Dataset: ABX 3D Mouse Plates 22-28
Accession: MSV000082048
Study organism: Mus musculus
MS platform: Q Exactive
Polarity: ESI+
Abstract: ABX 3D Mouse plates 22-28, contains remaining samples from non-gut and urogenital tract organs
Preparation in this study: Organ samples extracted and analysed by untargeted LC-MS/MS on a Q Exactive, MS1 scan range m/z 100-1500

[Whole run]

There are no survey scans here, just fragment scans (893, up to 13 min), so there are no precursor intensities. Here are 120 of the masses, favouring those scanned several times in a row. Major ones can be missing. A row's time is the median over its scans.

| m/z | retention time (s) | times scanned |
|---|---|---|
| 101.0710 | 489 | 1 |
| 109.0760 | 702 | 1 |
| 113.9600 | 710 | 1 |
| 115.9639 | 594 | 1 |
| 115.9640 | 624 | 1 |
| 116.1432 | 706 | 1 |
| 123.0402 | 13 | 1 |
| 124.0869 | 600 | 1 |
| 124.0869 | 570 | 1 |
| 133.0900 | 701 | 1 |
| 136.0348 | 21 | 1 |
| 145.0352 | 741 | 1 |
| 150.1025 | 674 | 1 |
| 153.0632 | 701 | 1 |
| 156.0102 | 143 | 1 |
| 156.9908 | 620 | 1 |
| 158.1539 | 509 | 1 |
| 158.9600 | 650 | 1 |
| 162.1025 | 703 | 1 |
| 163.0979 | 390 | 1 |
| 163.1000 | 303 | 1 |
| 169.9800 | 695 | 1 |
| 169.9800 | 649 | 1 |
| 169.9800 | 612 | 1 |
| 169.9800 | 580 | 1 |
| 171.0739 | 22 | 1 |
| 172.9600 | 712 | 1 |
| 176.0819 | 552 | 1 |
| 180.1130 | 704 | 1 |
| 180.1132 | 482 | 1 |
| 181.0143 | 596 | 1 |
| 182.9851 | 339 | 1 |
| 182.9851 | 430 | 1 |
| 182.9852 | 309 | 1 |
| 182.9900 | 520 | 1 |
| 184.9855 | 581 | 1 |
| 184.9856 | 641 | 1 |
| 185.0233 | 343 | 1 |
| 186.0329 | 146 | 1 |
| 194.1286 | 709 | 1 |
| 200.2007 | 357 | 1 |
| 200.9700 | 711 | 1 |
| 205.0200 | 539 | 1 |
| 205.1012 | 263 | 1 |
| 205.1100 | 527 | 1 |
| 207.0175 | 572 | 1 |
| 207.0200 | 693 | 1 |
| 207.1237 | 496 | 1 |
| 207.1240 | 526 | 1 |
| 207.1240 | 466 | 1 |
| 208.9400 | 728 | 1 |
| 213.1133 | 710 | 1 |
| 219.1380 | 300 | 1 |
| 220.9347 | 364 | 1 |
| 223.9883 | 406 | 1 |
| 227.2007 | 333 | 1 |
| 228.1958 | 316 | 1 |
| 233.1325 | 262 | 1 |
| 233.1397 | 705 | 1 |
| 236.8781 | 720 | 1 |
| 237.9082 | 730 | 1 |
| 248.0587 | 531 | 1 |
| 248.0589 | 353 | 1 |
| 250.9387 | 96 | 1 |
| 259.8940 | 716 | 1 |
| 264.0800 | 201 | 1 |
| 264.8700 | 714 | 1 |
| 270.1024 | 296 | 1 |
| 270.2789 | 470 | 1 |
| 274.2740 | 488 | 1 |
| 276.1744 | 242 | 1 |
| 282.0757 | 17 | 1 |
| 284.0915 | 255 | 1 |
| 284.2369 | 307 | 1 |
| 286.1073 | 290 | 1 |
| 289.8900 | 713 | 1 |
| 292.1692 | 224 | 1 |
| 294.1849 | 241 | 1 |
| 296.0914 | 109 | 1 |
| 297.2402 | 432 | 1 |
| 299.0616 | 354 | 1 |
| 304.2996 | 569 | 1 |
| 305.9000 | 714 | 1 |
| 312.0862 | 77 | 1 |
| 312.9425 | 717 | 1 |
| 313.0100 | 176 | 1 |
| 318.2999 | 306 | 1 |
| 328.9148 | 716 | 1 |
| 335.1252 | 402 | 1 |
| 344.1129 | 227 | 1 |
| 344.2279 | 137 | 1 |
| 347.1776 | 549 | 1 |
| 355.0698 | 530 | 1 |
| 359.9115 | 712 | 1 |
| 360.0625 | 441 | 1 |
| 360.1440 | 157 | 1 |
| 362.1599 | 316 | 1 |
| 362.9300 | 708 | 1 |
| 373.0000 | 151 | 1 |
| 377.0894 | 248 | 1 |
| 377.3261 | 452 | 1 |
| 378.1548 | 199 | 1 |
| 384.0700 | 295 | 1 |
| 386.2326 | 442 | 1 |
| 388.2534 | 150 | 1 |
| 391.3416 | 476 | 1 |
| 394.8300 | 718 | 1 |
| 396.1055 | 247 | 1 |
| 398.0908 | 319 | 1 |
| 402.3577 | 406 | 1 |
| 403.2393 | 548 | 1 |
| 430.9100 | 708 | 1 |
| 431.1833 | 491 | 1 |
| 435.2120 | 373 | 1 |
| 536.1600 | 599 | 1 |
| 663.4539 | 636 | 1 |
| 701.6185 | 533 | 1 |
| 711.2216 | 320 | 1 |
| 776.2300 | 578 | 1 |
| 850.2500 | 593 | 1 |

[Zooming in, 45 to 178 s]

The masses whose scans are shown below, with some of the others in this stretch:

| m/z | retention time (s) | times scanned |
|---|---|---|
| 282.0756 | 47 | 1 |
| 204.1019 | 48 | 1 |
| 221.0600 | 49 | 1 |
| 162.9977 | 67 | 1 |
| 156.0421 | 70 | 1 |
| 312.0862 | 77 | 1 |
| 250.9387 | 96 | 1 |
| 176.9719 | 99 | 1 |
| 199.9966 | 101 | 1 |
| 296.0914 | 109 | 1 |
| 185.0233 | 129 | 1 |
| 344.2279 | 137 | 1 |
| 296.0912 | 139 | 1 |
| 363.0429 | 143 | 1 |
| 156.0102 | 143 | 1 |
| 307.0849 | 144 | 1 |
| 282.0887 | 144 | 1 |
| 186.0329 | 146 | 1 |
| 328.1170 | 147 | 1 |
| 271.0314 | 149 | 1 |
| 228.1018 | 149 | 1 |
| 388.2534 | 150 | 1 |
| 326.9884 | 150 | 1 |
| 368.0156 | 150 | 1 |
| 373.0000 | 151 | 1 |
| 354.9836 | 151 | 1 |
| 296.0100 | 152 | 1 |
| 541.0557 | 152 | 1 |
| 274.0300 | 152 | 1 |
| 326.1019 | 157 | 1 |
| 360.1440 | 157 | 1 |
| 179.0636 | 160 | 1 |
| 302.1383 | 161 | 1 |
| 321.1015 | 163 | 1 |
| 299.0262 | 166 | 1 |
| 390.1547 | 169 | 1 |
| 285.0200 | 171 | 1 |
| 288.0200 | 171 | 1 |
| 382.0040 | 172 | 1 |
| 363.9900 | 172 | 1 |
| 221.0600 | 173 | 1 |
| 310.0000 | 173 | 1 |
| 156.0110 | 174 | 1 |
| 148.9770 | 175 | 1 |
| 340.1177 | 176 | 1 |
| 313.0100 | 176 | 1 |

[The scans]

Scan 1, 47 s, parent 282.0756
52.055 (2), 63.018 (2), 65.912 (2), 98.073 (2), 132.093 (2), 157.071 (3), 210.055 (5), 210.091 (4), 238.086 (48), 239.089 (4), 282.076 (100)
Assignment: Ion formula C16H12NO4+; adduct and structure open.
Peaks: m/z 210.055 C13H8NO2+ loss of C3H4O2; m/z 210.091 C14H12NO+ loss of C2O3; m/z 238.086 C15H12NO2+ loss of CO2; m/z 282.076 C16H12NO4+ precursor

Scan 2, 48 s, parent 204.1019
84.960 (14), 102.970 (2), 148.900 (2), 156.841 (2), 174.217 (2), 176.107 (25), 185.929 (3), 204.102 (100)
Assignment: Ion formula C12H14NO2+; adduct and structure open.
Peaks: m/z 176.107 C11H14NO+ loss of CO; m/z 204.102 C12H14NO2+ precursor

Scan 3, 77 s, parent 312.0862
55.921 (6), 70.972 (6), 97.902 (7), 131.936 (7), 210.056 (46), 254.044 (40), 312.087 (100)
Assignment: Candidate ion formulas, none certain: C17H14NO5+, score 0.57. Assuming C17H14NO5+: peaks explained: 254.044 C14H8NO4+, 210.056 C13H8NO2+.

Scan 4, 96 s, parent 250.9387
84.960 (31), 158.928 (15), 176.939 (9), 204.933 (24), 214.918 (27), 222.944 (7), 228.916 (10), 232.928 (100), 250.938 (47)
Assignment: Likely inorganic or metal-containing ion.

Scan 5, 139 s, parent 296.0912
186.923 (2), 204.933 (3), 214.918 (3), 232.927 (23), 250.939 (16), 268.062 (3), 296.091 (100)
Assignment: Likely inorganic or metal-containing ion.

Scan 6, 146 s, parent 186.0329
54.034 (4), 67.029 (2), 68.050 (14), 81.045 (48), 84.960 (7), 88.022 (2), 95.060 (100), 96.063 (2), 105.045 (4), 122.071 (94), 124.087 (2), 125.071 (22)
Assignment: Ion formula C6H8N3O2S+; adduct and structure open.
Peaks: m/z 68.050 C4H6N+ loss of C2H2N2O2S; m/z 81.045 C4H5N2+ loss of C2H3NO2S; m/z 95.060 C5H7N2+ loss of CHNO2S; m/z 105.045 C6H5N2+ loss of H3NO2S; m/z 122.071 C6H8N3+ loss of O2S

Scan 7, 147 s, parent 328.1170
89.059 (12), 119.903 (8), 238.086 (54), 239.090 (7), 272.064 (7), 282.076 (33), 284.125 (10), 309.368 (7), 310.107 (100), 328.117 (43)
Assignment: C18H18NO5+; most likely C18H17NO5 as [M+H]+. No structure assigned.
Peaks: m/z 238.086 C15H12NO2+ loss of C3H6O3; m/z 282.076 C16H12NO4+ loss of C2H6O; m/z 310.107 C18H16NO4+ loss of H2O; m/z 328.117 C18H18NO5+ precursor

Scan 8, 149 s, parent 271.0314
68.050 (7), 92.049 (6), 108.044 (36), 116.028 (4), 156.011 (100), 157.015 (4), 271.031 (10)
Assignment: sulfamethizole, C9H10N4O2S2, [M+H]+, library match (level 2). SMILES Cc1nnc(NS(=O)(=O)c2ccc(N)cc2)s1. (Benzenoids > Benzene and substituted derivatives).
Peaks: m/z 92.049 C6H6N+ loss of C3H5N3O2S2; m/z 108.044 C6H6NO+ loss of C3H5N3OS2; m/z 116.028 C3H6N3S+ loss of C6H5NO2S; m/z 156.011 C6H6NO2S+ loss of C3H5N3S; m/z 271.031 C9H11N4O2S2+ precursor

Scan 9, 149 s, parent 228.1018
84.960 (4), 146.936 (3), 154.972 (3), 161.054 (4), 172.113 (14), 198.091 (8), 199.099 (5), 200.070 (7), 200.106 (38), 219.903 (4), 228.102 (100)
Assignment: C14H14NO2+; most likely C14H13NO2 as [M+H]+. No structure assigned.
Peaks: m/z 172.113 C12H14N+ loss of C2O2; m/z 198.091 C13H12NO+ loss of CH2O; m/z 199.099 C13H13NO+•; m/z 200.070 C12H10NO2+ loss of C2H4; m/z 200.106 C13H14NO+ loss of CO; m/z 228.102 C14H14NO2+ precursor

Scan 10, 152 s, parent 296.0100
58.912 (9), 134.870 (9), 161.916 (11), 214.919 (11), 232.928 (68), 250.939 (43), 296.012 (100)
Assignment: Formula C10H12BrF2NO2 ([M+H]+), rings plus double bonds: 4. No structure assigned.

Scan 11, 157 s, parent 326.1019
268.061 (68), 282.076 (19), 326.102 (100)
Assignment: Tentative composition C18H16NO5+.
Peaks: m/z 268.061 C15H10NO4+ loss of C3H6O; m/z 282.076 C16H12NO4+ loss of C2H4O; m/z 326.102 C18H16NO5+ precursor

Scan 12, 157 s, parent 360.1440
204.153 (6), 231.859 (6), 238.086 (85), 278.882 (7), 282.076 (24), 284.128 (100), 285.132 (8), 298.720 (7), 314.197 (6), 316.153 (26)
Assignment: C19H22NO6+; most likely C19H21NO6 as [M+H]+. No structure assigned.
Peaks: m/z 238.086 C15H12NO2+ loss of C4H10O4; m/z 282.076 C16H12NO4+; m/z 284.128 C17H18NO3+ loss of C2H4O3; m/z 316.153 C18H22NO4+ loss of CO2

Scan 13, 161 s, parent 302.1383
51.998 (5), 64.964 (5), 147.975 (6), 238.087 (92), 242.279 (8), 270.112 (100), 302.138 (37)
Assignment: C17H20NO4+; most likely C17H19NO4 as [M+H]+. No structure assigned.
Ranked candidates for C17H19NO4 [M+H]+: COC(=O)C1=C(C)NC(C)=C(C(=O)OC)C1c1ccccc1 (0.46); dimethyl 2-benzyl-1,5-dimethylpyrrole-3,4-dicarboxylate, COC(=O)c1c(C(=O)OC)c(Cc2ccccc2)n(C)c1C (0.05); other (0.49)
Peaks: m/z 238.087 C15H12NO2+; m/z 270.112 C16H16NO3+ loss of CH4O; m/z 302.138 C17H20NO4+ precursor

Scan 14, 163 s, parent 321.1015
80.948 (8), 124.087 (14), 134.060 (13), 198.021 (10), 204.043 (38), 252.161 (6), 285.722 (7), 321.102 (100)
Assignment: [M+H]+ of C14H16N4O3S: N4-Acetylsulfamethazine, CC(=O)Nc1ccc(S(=O)(=O)Nc2nc(C)cc(C)n2)cc1. Class: Benzene and substituted derivatives.
Ranked candidates for C14H16N4O3S [M+H]+: N4-Acetylsulfamethazine, CC(=O)Nc1ccc(S(=O)(=O)Nc2nc(C)cc(C)n2)cc1 (0.95); other (0.05)
Peaks: m/z 124.087 C6H10N3+ loss of C8H7NO3S; m/z 134.060 C8H8NO+ loss of C6H9N3O2S; m/z 198.021 C8H8NO3S+ loss of C6H9N3; m/z 204.043 C6H10N3O3S+ loss of C8H7N; m/z 321.102 C14H17N4O3S+ precursor

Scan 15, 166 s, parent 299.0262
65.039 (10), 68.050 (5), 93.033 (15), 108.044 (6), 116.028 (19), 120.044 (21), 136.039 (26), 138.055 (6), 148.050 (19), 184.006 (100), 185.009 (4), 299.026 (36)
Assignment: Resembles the [M+H]+ spectrum of sulfamethizole (Cc1nnc(NS(=O)(=O)c2ccc(N)cc2)s1, m/z 271.0318); the precursor differs by +CO. (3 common, 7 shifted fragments) Ion C10H11N4O3S2+, neutral C10H10N4O3S2. The formula is firmer than the structure.
Peaks: m/z 65.039 C5H5+; m/z 68.050 C4H6N+; m/z 93.033 C6H5O+; m/z 108.044 C6H6NO+ loss of C4H5N3O2S2; m/z 116.028 C3H6N3S+ loss of C7H5NO3S; m/z 120.044 C7H6NO+ loss of C3H5N3O2S2; m/z 136.039 C7H6NO2+ loss of C3H5N3OS2; m/z 138.055 C7H8NO2+ loss of C3H3N3OS2; m/z 148.050 C7H6N3O+ loss of C3H5NO2S2; m/z 184.006 C7H6NO3S+ loss of C3H5N3S; m/z 299.026 C10H11N4O3S2+ precursor

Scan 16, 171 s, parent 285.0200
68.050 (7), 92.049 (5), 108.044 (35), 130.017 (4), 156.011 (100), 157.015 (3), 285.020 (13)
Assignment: [M+H]+ of C10H9ClN4O2S: Sulfachloropyridazine, Nc1ccc(S(=O)(=O)Nc2ccc(Cl)nn2)cc1. Class: Benzene and substituted derivatives.
Ranked candidates for C10H9ClN4O2S [M+H]+: Sulfachloropyridazine, Nc1ccc(S(=O)(=O)Nc2ccc(Cl)nn2)cc1 (0.91); Sulfaclozine, Nc1ccc(S(=O)(=O)Nc2cncc(Cl)n2)cc1 (0.04); other (0.05)
Peaks: m/z 68.050 C4H6N+; m/z 92.049 C6H6N+ loss of C4H4ClN3O2S; m/z 108.044 C6H6NO+ loss of C4H4ClN3OS; m/z 156.011 C6H6NO2S+ loss of C4H4ClN3; m/z 285.020 C10H10ClN4O2S+ precursor

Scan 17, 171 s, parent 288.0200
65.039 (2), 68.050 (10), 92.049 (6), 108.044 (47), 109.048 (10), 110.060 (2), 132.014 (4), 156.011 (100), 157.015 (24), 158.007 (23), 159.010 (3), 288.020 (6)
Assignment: [M+H]+ of C10H10ClN3O3S; best candidate, uncertain: Cc1onc(NS(=O)(=O)c2ccc(N)cc2)c1Cl.
Ranked candidates for C10H10ClN3O3S [M+H]+: Cc1onc(NS(=O)(=O)c2ccc(N)cc2)c1Cl (0.67); other (0.33)
Peaks: m/z 68.050 C4H6N+; m/z 92.049 C6H6N+ loss of C4H5ClN2O3S; m/z 108.044 C6H6NO+ loss of C4H5ClN2O2S; m/z 156.011 C6H6NO2S+ loss of C4H5ClN2O; m/z 288.020 C10H11ClN3O3S+ precursor

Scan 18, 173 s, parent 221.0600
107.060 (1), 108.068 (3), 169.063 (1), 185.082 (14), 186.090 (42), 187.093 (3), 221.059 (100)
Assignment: C10H10ClN4+; most likely C10H9ClN4 as [M+H]+. No structure assigned.
Ranked candidates for C10H9ClN4 [M+H]+: 4-N-(6-chloropyridazin-3-yl)benzene-1,4-diamine, Nc1ccc(Nc2ccc(Cl)nn2)cc1 (0.29); 4-N-(5-chloropyrimidin-2-yl)benzene-1,4-diamine, Nc1ccc(Nc2ncc(Cl)cn2)cc1 (0.04); Nc1ccc(Nc2nccc(Cl)n2)cc1 (in silico) (0.03); other (0.64)
Peaks: m/z 185.082 C10H9N4+ loss of HCl; m/z 186.090 C10H10N4+•; m/z 221.059 C10H10ClN4+ precursor

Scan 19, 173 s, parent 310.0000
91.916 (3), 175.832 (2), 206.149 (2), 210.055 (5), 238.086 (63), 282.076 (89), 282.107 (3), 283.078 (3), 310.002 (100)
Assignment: Appears at about the same time as scan 17, and the two masses fit one molecule, C10H10ClN3O3S, as [M+H]+ there and [M+Na]+ here. That would make the ion C10H10ClN3NaO3S+.

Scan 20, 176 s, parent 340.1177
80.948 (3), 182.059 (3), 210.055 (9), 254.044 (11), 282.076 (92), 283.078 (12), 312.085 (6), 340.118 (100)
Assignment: Tentative composition C19H18NO5+.
Peaks: m/z 210.055 C13H8NO2+ loss of C6H10O3; m/z 254.044 C14H8NO4+ loss of C5H10O; m/z 282.076 C16H12NO4+ loss of C3H6O; m/z 312.085 C17H14NO5+ loss of C2H4; m/z 340.118 C19H18NO5+ precursor

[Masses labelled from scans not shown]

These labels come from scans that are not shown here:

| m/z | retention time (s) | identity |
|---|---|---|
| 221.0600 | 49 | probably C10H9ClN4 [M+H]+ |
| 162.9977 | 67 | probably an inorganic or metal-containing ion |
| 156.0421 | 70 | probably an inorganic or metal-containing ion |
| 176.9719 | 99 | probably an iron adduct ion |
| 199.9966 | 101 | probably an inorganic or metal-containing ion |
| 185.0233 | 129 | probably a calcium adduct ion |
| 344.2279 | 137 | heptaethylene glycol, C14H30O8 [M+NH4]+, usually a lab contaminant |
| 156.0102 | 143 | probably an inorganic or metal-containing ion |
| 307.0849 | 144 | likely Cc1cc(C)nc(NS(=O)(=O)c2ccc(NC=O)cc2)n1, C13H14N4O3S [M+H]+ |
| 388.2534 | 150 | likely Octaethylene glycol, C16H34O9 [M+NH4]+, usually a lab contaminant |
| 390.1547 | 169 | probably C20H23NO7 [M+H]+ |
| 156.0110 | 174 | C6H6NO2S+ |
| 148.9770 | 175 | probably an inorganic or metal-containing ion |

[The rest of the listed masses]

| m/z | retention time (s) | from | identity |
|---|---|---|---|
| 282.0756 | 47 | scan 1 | C16H12NO4+ |
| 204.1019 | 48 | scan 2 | C12H14NO2+ |
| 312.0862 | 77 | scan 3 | unknown |
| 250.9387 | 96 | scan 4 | probably an inorganic or metal-containing ion |
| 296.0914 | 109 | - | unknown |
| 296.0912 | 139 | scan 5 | probably an inorganic or metal-containing ion |
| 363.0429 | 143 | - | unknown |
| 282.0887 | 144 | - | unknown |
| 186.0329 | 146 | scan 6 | C6H8N3O2S+ |
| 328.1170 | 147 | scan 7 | probably C18H17NO5 [M+H]+ |
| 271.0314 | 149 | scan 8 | putatively sulfamethizole, C9H10N4O2S2 [M+H]+, often an added standard |
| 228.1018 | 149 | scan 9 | probably C14H13NO2 [M+H]+ |
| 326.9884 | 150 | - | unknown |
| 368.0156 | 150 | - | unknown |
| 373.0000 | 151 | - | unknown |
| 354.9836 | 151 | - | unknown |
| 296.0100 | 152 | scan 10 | probably C10H12BrF2NO2 [M+H]+ |
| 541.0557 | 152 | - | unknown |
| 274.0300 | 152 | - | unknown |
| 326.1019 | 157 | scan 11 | tentatively C18H16NO5+ |
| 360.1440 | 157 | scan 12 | probably C19H21NO6 [M+H]+ |
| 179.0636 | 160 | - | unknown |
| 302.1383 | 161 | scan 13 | probably C17H19NO4 [M+H]+ |
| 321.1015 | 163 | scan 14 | N4-Acetylsulfamethazine, C14H16N4O3S [M+H]+ |
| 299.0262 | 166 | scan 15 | probably C10H10N4O3S2 [M+H]+ |
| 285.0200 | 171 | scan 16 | Sulfachloropyridazine, C10H9ClN4O2S [M+H]+, often an added standard |
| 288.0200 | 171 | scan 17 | tentatively Cc1onc(NS(=O)(=O)c2ccc(N)cc2)c1Cl, C10H10ClN3O3S [M+H]+, often an added standard |
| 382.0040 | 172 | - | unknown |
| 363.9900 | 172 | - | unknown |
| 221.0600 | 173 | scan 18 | probably C10H9ClN4 [M+H]+ |
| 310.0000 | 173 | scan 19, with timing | probably [M+Na]+ of the molecule that gives 288.0200 (tentatively Cc1onc(NS(=O)(=O)c2ccc(N)cc2)c1Cl), often an added standard |
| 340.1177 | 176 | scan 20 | tentatively C19H18NO5+ |
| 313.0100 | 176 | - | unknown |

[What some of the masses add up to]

- At 171 s, 2 masses probably come from one molecule, tentatively Cc1onc(NS(=O)(=O)c2ccc(N)cc2)c1Cl (C10H10ClN3O3S), often an added standard: 288.0200 [M+H]+ and 310.0000 [M+Na]+.